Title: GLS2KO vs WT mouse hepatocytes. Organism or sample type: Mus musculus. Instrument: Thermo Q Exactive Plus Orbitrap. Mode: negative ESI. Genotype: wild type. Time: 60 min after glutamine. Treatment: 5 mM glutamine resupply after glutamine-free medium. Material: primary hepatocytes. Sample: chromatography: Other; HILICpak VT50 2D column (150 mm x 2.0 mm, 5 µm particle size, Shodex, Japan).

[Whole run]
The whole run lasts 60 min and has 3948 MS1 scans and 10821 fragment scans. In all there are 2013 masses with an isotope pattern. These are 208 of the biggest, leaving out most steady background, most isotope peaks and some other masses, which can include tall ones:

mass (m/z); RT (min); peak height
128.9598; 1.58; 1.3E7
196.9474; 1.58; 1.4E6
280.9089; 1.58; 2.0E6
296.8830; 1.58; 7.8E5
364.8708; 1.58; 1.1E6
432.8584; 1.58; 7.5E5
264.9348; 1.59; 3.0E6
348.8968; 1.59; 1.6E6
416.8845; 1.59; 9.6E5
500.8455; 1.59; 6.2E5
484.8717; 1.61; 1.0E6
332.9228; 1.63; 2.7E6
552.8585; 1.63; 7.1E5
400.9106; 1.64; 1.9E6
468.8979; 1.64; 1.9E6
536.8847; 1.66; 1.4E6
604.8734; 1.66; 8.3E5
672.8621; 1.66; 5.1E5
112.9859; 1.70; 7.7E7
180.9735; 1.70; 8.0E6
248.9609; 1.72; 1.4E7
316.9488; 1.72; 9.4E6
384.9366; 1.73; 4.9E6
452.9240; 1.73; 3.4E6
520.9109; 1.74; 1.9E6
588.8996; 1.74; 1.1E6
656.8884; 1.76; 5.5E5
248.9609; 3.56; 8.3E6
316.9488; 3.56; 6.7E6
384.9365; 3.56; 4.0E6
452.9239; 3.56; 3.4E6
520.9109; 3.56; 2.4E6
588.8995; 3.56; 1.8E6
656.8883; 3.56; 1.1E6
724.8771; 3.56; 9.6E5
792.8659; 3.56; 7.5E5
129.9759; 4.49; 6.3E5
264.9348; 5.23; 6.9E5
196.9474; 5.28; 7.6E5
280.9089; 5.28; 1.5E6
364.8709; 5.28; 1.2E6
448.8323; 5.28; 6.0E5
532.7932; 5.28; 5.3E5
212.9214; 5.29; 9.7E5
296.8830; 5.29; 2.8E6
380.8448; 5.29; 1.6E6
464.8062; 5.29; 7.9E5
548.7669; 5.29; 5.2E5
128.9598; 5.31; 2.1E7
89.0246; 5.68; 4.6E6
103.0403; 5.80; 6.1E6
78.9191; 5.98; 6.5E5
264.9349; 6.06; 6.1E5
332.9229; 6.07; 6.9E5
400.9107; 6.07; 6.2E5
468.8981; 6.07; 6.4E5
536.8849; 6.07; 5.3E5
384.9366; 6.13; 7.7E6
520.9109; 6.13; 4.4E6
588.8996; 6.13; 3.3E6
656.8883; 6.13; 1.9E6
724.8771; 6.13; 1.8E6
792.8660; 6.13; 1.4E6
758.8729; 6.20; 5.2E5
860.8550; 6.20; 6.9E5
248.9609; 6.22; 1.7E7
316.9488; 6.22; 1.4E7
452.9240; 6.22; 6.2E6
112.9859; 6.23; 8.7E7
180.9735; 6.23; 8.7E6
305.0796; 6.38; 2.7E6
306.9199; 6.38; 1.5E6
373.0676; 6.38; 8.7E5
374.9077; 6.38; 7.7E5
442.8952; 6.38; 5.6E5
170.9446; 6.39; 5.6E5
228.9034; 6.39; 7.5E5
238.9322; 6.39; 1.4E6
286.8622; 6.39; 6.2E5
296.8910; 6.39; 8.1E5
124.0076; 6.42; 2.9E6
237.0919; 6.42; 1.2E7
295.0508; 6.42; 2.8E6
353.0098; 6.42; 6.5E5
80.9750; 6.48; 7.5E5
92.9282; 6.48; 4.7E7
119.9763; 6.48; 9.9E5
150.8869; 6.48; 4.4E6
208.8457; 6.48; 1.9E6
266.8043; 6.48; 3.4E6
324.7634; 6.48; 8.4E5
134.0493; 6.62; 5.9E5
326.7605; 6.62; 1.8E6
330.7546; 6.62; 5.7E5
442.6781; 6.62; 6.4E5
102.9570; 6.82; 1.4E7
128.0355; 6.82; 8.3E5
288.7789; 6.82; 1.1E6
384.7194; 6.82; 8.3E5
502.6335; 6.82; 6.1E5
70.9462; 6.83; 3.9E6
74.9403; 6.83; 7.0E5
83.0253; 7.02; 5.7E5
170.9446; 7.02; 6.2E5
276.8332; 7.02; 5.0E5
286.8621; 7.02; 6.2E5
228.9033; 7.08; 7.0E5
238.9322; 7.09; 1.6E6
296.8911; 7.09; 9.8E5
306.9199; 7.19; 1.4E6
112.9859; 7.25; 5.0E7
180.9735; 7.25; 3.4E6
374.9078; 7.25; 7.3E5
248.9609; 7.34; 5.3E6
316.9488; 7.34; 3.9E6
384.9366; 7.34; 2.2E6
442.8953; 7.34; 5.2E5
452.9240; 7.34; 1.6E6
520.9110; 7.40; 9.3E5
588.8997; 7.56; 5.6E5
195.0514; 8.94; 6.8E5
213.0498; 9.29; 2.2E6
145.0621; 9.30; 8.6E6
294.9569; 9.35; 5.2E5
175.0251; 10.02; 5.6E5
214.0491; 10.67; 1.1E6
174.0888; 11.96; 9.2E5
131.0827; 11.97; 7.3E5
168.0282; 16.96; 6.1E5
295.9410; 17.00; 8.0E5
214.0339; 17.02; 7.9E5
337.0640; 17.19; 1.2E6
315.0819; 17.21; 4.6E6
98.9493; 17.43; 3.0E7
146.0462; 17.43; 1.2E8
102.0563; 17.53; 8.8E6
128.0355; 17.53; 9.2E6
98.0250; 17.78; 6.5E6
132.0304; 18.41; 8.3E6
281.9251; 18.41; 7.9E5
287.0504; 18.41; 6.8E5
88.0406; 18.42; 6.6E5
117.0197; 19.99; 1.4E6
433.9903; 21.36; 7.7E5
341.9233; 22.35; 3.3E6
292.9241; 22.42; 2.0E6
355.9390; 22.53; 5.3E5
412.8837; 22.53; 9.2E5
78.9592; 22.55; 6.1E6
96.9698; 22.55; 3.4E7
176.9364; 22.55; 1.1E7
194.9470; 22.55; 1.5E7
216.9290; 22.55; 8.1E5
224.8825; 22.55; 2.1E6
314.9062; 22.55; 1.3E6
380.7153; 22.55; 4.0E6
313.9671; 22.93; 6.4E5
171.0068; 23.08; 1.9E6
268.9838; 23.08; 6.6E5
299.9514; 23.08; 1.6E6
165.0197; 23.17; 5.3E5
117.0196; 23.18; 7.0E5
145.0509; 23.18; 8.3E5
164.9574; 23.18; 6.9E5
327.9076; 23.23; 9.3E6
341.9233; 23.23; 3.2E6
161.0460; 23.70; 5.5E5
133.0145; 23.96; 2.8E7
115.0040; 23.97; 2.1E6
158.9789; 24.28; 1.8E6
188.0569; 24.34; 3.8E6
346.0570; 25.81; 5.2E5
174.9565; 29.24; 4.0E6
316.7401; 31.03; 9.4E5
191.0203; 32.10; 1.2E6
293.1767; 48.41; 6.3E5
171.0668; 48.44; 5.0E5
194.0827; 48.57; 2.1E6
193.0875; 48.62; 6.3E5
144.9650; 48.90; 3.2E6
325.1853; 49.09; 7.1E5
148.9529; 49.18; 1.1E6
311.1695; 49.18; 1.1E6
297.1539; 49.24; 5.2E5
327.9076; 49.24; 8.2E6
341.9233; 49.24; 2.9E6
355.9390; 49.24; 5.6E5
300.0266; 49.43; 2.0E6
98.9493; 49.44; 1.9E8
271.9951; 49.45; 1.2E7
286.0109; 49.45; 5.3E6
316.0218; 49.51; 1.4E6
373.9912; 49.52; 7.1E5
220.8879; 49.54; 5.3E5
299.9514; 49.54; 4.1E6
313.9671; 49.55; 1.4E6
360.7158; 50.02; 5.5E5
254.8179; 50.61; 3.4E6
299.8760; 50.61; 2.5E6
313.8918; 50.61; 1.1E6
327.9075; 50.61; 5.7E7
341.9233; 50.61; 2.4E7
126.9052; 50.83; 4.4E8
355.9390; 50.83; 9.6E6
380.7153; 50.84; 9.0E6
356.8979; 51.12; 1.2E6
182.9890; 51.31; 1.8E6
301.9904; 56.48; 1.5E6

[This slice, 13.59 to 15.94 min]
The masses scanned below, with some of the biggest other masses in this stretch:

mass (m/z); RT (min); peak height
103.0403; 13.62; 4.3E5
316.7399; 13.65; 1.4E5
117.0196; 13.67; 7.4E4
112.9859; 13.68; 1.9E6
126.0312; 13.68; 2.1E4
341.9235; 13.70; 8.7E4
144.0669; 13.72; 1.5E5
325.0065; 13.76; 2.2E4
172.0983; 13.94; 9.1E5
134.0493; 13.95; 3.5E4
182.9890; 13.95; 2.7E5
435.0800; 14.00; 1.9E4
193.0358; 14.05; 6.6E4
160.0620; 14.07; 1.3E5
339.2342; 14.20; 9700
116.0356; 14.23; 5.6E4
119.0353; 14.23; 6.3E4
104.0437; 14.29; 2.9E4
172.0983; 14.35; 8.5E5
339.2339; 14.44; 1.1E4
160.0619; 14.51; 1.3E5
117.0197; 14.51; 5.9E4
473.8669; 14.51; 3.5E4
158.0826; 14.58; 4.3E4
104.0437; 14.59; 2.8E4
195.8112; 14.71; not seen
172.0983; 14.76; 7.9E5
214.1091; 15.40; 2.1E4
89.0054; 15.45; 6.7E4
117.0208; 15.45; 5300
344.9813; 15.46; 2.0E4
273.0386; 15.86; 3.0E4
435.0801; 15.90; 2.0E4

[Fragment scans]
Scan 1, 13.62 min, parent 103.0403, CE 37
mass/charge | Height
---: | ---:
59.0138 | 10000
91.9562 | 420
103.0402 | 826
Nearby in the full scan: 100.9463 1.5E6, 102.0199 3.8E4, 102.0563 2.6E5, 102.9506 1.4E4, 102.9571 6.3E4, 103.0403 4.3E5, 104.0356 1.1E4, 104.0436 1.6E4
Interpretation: Composition C4H7O3-; not identified further. A better scan would help confirm this.
Fragment ions: 59.0138 = C2H3O2- loss of C2H4O; 103.0402 = C4H7O3- (precursor)

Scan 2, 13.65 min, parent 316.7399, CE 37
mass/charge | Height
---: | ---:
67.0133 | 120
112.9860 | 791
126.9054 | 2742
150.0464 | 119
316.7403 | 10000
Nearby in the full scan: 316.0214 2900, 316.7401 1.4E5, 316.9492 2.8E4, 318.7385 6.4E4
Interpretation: Likely inorganic or metal-containing ion.

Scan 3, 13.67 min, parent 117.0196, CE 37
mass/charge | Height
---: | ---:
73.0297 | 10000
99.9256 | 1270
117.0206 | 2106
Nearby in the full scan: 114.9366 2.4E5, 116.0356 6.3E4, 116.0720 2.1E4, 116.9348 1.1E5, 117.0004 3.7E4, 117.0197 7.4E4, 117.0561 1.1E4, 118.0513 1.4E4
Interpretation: Ion C4H5O4-, likely [M-H]- of C4H6O4; structure open. A better scan would help confirm this. The spectrum may be mixed.
Fragment ions: 73.0297 = C3H5O2- loss of CO2; 117.0206 = C4H5O4- (precursor)
Possible structures for C4H6O4 [M-H]- (probability): Succinic acid, O=C(O)CCC(=O)O (14%); CC(O)C(=O)C(=O)O (6%); Methylmalonic acid, CC(C(=O)O)C(=O)O (3%); not listed (77%)

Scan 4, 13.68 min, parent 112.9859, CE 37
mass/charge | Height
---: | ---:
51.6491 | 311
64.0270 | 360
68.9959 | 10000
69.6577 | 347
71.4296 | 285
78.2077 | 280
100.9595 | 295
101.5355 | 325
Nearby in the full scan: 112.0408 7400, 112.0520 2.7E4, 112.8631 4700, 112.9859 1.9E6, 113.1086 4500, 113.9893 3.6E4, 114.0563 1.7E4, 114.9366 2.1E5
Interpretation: [M-H]- of C2HF3O2; best candidate, uncertain: Trifluoroacetic acid, O=C(O)C(F)(F)F. Likely class: Carboxylic acids and derivatives. A better scan would help confirm this.
Fragment ions: 68.9959 = CF3- loss of CO2
Possible structures for C2HF3O2 [M-H]- (probability): Trifluoroacetic acid, O=C(O)C(F)(F)F (55%); 2,2-difluoro-2-hydroxyacetyl fluoride, O=C(F)C(O)(F)F (10%); 3,3,4-trifluorodioxetane, FC1OOC1(F)F (4%); not listed (31%)

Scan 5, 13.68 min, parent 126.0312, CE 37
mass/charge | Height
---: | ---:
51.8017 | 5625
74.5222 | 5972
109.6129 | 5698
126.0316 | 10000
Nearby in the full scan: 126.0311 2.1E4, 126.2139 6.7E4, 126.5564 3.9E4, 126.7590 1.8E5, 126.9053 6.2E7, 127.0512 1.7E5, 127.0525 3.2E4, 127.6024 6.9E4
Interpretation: Best ion formula, uncertain: C4H4N3O2-. Another ion of the same compound would help confirm this. Some main peaks are unassigned, so the spectrum may be mixed. The spectrum may be mixed.

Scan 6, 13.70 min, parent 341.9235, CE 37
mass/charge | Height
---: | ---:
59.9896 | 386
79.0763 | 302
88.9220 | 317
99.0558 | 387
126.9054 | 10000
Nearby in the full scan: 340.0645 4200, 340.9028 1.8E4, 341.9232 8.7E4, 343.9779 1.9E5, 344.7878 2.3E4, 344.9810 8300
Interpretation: Likely inorganic or metal-containing ion.

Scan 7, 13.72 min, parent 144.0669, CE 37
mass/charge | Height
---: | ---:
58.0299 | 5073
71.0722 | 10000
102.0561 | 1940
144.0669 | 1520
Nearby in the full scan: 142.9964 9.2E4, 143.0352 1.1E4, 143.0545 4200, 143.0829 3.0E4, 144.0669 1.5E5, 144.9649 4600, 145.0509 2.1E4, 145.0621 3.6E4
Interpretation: Ion C6H10NO3-, likely [M-H]- of C6H11NO3; structure open. Some main peaks are unassigned, so the spectrum may be mixed.

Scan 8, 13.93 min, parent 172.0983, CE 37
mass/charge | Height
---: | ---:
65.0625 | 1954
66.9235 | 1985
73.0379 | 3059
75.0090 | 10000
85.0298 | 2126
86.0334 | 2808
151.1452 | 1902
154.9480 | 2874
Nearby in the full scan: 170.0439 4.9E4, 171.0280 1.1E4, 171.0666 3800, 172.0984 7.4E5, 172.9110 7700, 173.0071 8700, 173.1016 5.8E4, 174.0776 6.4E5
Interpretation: Ion C8H14NO3-, likely [M-H]- of C8H15NO3; structure open. Some main peaks are unassigned, so the spectrum may be mixed.

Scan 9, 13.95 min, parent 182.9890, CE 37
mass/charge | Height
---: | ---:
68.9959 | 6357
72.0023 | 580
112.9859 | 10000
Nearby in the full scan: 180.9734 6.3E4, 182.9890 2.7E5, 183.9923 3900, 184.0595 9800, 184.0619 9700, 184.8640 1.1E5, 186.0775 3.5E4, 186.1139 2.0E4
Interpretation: Composition C3HF6O2-; not identified further.
Fragment ions: 68.9959 = CF3-; 112.9859 = C2F3O2- loss of CHF3

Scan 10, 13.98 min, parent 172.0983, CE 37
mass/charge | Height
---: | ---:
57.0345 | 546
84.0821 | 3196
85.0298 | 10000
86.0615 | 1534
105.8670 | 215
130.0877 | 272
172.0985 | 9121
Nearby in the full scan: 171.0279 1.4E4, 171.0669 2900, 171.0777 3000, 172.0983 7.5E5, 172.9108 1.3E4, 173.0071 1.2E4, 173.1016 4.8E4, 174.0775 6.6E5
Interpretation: Ion C8H14NO3-, likely [M-H]- of C8H15NO3; structure open.
Fragment ions: 57.0345 = C3H5O-; 84.0821 = C5H10N- loss of C3H4O3; 85.0298 = C4H5O2- loss of C4H9NO; 86.0615 = C4H8NO- loss of C4H6O2; 172.0985 = C8H14NO3- (precursor)
Possible structures for C8H15NO3 [M-H]- (probability): CC(C)(C(=O)O)N1CCOCC1 (33%); not listed (67%)

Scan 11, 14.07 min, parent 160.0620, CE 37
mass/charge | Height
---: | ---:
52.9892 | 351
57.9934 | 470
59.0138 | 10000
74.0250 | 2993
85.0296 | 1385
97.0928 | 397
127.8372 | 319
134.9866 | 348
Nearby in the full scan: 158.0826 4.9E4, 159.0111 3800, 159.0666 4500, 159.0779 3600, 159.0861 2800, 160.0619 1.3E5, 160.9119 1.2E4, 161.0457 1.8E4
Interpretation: Composition C6H10NO4-; not identified further.
Fragment ions: 57.9934 = CNO2-; 59.0138 = C2H3O2-; 74.0250 = C2H4NO2- loss of C4H6O2; 85.0296 = C4H5O2- loss of C2H5NO2

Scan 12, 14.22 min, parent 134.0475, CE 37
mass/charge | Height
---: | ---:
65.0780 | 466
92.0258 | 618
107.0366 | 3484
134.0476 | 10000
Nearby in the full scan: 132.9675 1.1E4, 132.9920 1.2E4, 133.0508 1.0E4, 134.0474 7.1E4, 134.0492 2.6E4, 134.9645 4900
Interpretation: Composition C5H4N5-; not identified further.
Fragment ions: 92.0258 = C4H2N3- loss of CH2N2; 107.0366 = C4H3N4- loss of HCN; 134.0476 = C5H4N5- (precursor)

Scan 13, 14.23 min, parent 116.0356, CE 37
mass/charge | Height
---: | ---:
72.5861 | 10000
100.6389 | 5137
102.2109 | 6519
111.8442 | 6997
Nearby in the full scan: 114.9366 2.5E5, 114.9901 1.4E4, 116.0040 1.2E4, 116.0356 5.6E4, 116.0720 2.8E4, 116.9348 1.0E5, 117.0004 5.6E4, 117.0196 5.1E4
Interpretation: Composition C4H6NO3-; not identified further. A better scan would help confirm this. Some main peaks are unassigned, so the spectrum may be mixed.

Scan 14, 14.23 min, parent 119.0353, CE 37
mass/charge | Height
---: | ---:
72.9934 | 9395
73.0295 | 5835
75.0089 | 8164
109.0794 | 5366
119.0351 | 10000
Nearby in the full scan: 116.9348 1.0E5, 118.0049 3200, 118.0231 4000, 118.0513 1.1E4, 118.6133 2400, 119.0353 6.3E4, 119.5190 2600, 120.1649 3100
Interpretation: Composition C4H7O4-; not identified further.
Fragment ions: 72.9934 = C2HO3- loss of C2H6O; 73.0295 = C3H5O2- loss of CH2O2; 75.0089 = C2H3O3- loss of C2H4O; 119.0351 = C4H7O4- (precursor)

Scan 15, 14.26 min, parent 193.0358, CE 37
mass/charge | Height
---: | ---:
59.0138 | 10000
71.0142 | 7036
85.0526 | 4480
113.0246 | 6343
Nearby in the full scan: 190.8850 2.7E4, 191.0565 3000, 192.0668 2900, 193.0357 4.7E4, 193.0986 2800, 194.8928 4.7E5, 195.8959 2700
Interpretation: Tentatively 2,3,4,5-tetrahydroxy-6-oxohexanoic acid, O=CC(O)C(O)C(O)C(O)C(=O)O or a related isomer (C6H10O7, [M-H]-).
Fragment ions: 59.0138 = C2H3O2-; 71.0142 = C3H3O2-; 113.0246 = C5H5O3- loss of CH4O4
Possible structures for C6H10O7 [M-H]- (probability): 2,3,4,5-tetrahydroxy-6-oxohexanoic acid, O=CC(O)C(O)C(O)C(O)C(=O)O (41%); Glucuronic acid, O=C(O)C1OC(O)C(O)C(O)C1O (9%); sorbosonic acid, O=C(O)C(=O)C(O)C(O)C(O)CO (7%); not listed (43%)

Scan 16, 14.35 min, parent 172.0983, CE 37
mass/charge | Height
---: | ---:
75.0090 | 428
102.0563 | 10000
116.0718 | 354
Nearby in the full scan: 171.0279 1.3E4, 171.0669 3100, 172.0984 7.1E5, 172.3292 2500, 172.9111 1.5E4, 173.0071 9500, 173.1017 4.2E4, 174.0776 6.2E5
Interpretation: Ion C8H14NO3-, likely [M-H]- of C8H15NO3; structure open. Likely class: Carboxylic acids and derivatives.
Fragment ions: 75.0090 = C2H3O3- loss of C6H11N; 102.0563 = C4H8NO2- loss of C4H6O

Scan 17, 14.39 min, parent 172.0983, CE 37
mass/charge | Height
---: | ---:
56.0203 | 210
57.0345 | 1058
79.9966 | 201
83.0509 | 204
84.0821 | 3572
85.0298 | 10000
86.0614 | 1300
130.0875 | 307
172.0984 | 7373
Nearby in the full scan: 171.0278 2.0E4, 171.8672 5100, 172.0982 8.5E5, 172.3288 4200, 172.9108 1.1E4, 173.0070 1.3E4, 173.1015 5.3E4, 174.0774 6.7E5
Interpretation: Ion C8H14NO3-, likely [M-H]- of C8H15NO3; structure open.
Fragment ions: 57.0345 = C3H5O-; 84.0821 = C5H10N- loss of C3H4O3; 85.0298 = C4H5O2- loss of C4H9NO; 86.0614 = C4H8NO- loss of C4H6O2; 172.0984 = C8H14NO3- (precursor)
Possible structures for C8H15NO3 [M-H]- (probability): CC(C)(C(=O)O)N1CCOCC1 (33%); not listed (67%)

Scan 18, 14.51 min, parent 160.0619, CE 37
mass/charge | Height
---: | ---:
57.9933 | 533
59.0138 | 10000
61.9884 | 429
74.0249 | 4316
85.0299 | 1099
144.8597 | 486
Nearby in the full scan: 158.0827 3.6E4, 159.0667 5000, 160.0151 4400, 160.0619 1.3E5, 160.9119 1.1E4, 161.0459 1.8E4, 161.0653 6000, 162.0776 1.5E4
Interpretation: Composition C6H10NO4-; not identified further.
Fragment ions: 57.9933 = CNO2-; 59.0138 = C2H3O2-; 74.0249 = C2H4NO2- loss of C4H6O2; 85.0299 = C4H5O2- loss of C2H5NO2

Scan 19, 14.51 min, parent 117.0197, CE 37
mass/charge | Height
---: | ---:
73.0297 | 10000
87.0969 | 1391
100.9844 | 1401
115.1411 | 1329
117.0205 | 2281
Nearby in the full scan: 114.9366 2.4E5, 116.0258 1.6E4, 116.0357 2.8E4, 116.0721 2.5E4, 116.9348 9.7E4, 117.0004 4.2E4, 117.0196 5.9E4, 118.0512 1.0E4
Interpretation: Ion C4H5O4-, likely [M-H]- of C4H6O4; structure open.
Fragment ions: 73.0297 = C3H5O2- loss of CO2; 117.0205 = C4H5O4- (precursor)
Possible structures for C4H6O4 [M-H]- (probability): Succinic acid, O=C(O)CCC(=O)O (36%); CC(O)C(=O)C(=O)O (6%); not listed (58%)

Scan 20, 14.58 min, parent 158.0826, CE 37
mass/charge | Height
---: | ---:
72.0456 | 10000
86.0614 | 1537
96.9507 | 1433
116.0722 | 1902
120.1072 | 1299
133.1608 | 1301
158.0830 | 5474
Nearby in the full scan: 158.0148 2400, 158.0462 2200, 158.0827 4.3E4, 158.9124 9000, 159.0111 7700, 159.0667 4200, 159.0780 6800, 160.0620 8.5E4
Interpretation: Ion C7H12NO3-, likely [M-H]- of C7H13NO3; structure open.
Fragment ions: 72.0456 = C3H6NO- loss of C4H6O2; 86.0614 = C4H8NO- loss of C3H4O2; 116.0722 = C5H10NO2- loss of C2H2O; 158.0830 = C7H12NO3- (precursor)

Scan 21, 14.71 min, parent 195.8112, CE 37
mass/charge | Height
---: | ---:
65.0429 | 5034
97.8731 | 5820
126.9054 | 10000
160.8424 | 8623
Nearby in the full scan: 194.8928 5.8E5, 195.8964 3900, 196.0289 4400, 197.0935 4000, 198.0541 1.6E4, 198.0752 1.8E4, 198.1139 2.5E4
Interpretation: Likely inorganic or metal-containing ion.

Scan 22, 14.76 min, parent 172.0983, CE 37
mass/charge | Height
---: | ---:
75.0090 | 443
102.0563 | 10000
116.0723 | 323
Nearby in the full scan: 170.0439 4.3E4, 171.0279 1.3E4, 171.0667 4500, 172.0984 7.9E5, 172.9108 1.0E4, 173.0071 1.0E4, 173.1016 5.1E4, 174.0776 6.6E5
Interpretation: Ion C8H14NO3-, likely [M-H]- of C8H15NO3; structure open. Likely class: Carboxylic acids and derivatives.
Fragment ions: 75.0090 = C2H3O3- loss of C6H11N; 102.0563 = C4H8NO2- loss of C4H6O

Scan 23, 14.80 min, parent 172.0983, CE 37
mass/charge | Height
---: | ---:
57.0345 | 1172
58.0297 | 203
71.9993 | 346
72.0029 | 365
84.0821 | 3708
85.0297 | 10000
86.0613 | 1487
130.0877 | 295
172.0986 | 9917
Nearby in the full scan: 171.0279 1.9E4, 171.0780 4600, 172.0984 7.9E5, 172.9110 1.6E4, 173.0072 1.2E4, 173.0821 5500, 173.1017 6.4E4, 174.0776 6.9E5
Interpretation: Ion C8H14NO3-, likely [M-H]- of C8H15NO3; structure open.
Fragment ions: 57.0345 = C3H5O-; 84.0821 = C5H10N- loss of C3H4O3; 85.0297 = C4H5O2- loss of C4H9NO; 86.0613 = C4H8NO- loss of C4H6O2; 172.0986 = C8H14NO3- (precursor)
Possible structures for C8H15NO3 [M-H]- (probability): CC(C)(C(=O)O)N1CCOCC1 (33%); not listed (67%)

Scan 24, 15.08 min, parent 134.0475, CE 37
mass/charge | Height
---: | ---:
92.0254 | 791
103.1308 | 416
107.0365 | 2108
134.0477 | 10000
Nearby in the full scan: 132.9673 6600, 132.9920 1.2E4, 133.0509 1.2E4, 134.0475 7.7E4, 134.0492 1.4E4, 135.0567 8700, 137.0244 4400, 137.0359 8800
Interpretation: Composition C5H4N5-; not identified further.
Fragment ions: 92.0254 = C4H2N3- loss of CH2N2; 107.0365 = C4H3N4- loss of HCN; 134.0477 = C5H4N5- (precursor)

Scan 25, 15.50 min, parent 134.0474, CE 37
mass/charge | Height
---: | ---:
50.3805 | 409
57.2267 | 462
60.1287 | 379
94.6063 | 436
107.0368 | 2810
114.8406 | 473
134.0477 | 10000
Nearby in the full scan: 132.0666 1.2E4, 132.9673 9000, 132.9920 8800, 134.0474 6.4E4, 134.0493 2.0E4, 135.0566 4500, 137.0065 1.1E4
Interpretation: [M-H]- of C5H5N5; best candidate, uncertain: Adenine, Nc1nc[nH]c2ncnc1-2. A better scan would help confirm this.
Fragment ions: 107.0368 = C4H3N4- loss of HCN; 134.0477 = C5H4N5- (precursor)
Possible structures for C5H5N5 [M-H]- (probability): Adenine, Nc1nc[nH]c2ncnc1-2 (56%); 1H-Pyrazolo[3,4-d]pyrimidin-4-amine, Nc1ncnc2[nH]ncc12 (12%); not listed (32%)

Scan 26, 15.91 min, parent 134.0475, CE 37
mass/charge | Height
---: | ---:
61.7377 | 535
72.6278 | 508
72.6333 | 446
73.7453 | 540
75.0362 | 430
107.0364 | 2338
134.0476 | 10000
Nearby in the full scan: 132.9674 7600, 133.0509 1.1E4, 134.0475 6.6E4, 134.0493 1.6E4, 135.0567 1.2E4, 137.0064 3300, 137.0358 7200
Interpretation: Composition C5H4N5-; not identified further. A better scan would help confirm this.

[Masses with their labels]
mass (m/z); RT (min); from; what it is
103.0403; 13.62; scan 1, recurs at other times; probably C4H7O3- (perhaps background, or a peak's tail)
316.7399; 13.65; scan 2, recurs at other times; probably an inorganic or metal-containing ion (perhaps background, or a peak's tail)
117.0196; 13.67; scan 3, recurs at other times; probably C4H6O4 [M-H]- (the spectrum may be mixed) (perhaps background, or a peak's tail)
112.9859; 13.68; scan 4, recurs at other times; tentatively Trifluoroacetic acid, C2HF3O2 [M-H]-, usually a lab contaminant (perhaps background, or a peak's tail)
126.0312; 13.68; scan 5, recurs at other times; tentatively C4H4N3O2- (the spectrum may be mixed) (perhaps background, or a peak's tail)
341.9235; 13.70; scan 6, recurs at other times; probably an inorganic or metal-containing ion (perhaps background, or a peak's tail)
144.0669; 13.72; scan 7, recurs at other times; probably C6H11NO3 [M-H]- (the spectrum may be mixed) (perhaps background, or a peak's tail)
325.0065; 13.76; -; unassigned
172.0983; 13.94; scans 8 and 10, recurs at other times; probably C8H15NO3 [M-H]- (the spectrum may be mixed) (perhaps background, or a peak's tail)
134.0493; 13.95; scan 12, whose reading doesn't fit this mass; unassigned
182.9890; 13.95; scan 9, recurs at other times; C3HF6O2- (perhaps background, or a peak's tail)
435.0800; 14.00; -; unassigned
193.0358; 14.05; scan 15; tentatively 2,3,4,5-tetrahydroxy-6-oxohexanoic acid or an isomer, C6H10O7 [M-H]-
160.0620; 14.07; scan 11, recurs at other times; C6H10NO4- (perhaps background, or a peak's tail)
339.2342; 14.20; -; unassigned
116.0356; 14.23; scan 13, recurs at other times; probably C4H6NO3- (the spectrum may be mixed) (perhaps background, or a peak's tail)
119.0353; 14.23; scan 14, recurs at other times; C4H7O4- (perhaps background, or a peak's tail)
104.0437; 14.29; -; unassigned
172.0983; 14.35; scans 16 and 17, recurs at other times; probably C8H15NO3 [M-H]- (perhaps background, or a peak's tail)
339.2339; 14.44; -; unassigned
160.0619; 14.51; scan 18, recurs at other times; C6H10NO4- (perhaps background, or a peak's tail)
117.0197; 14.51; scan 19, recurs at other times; probably C4H6O4 [M-H]- (perhaps background, or a peak's tail)
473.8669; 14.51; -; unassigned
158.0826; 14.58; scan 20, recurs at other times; probably C7H13NO3 [M-H]- (perhaps background, or a peak's tail)
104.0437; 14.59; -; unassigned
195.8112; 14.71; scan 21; probably an inorganic or metal-containing ion (not in the survey scan, so doubtful)
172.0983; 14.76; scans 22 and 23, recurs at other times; probably C8H15NO3 [M-H]- (perhaps background, or a peak's tail)
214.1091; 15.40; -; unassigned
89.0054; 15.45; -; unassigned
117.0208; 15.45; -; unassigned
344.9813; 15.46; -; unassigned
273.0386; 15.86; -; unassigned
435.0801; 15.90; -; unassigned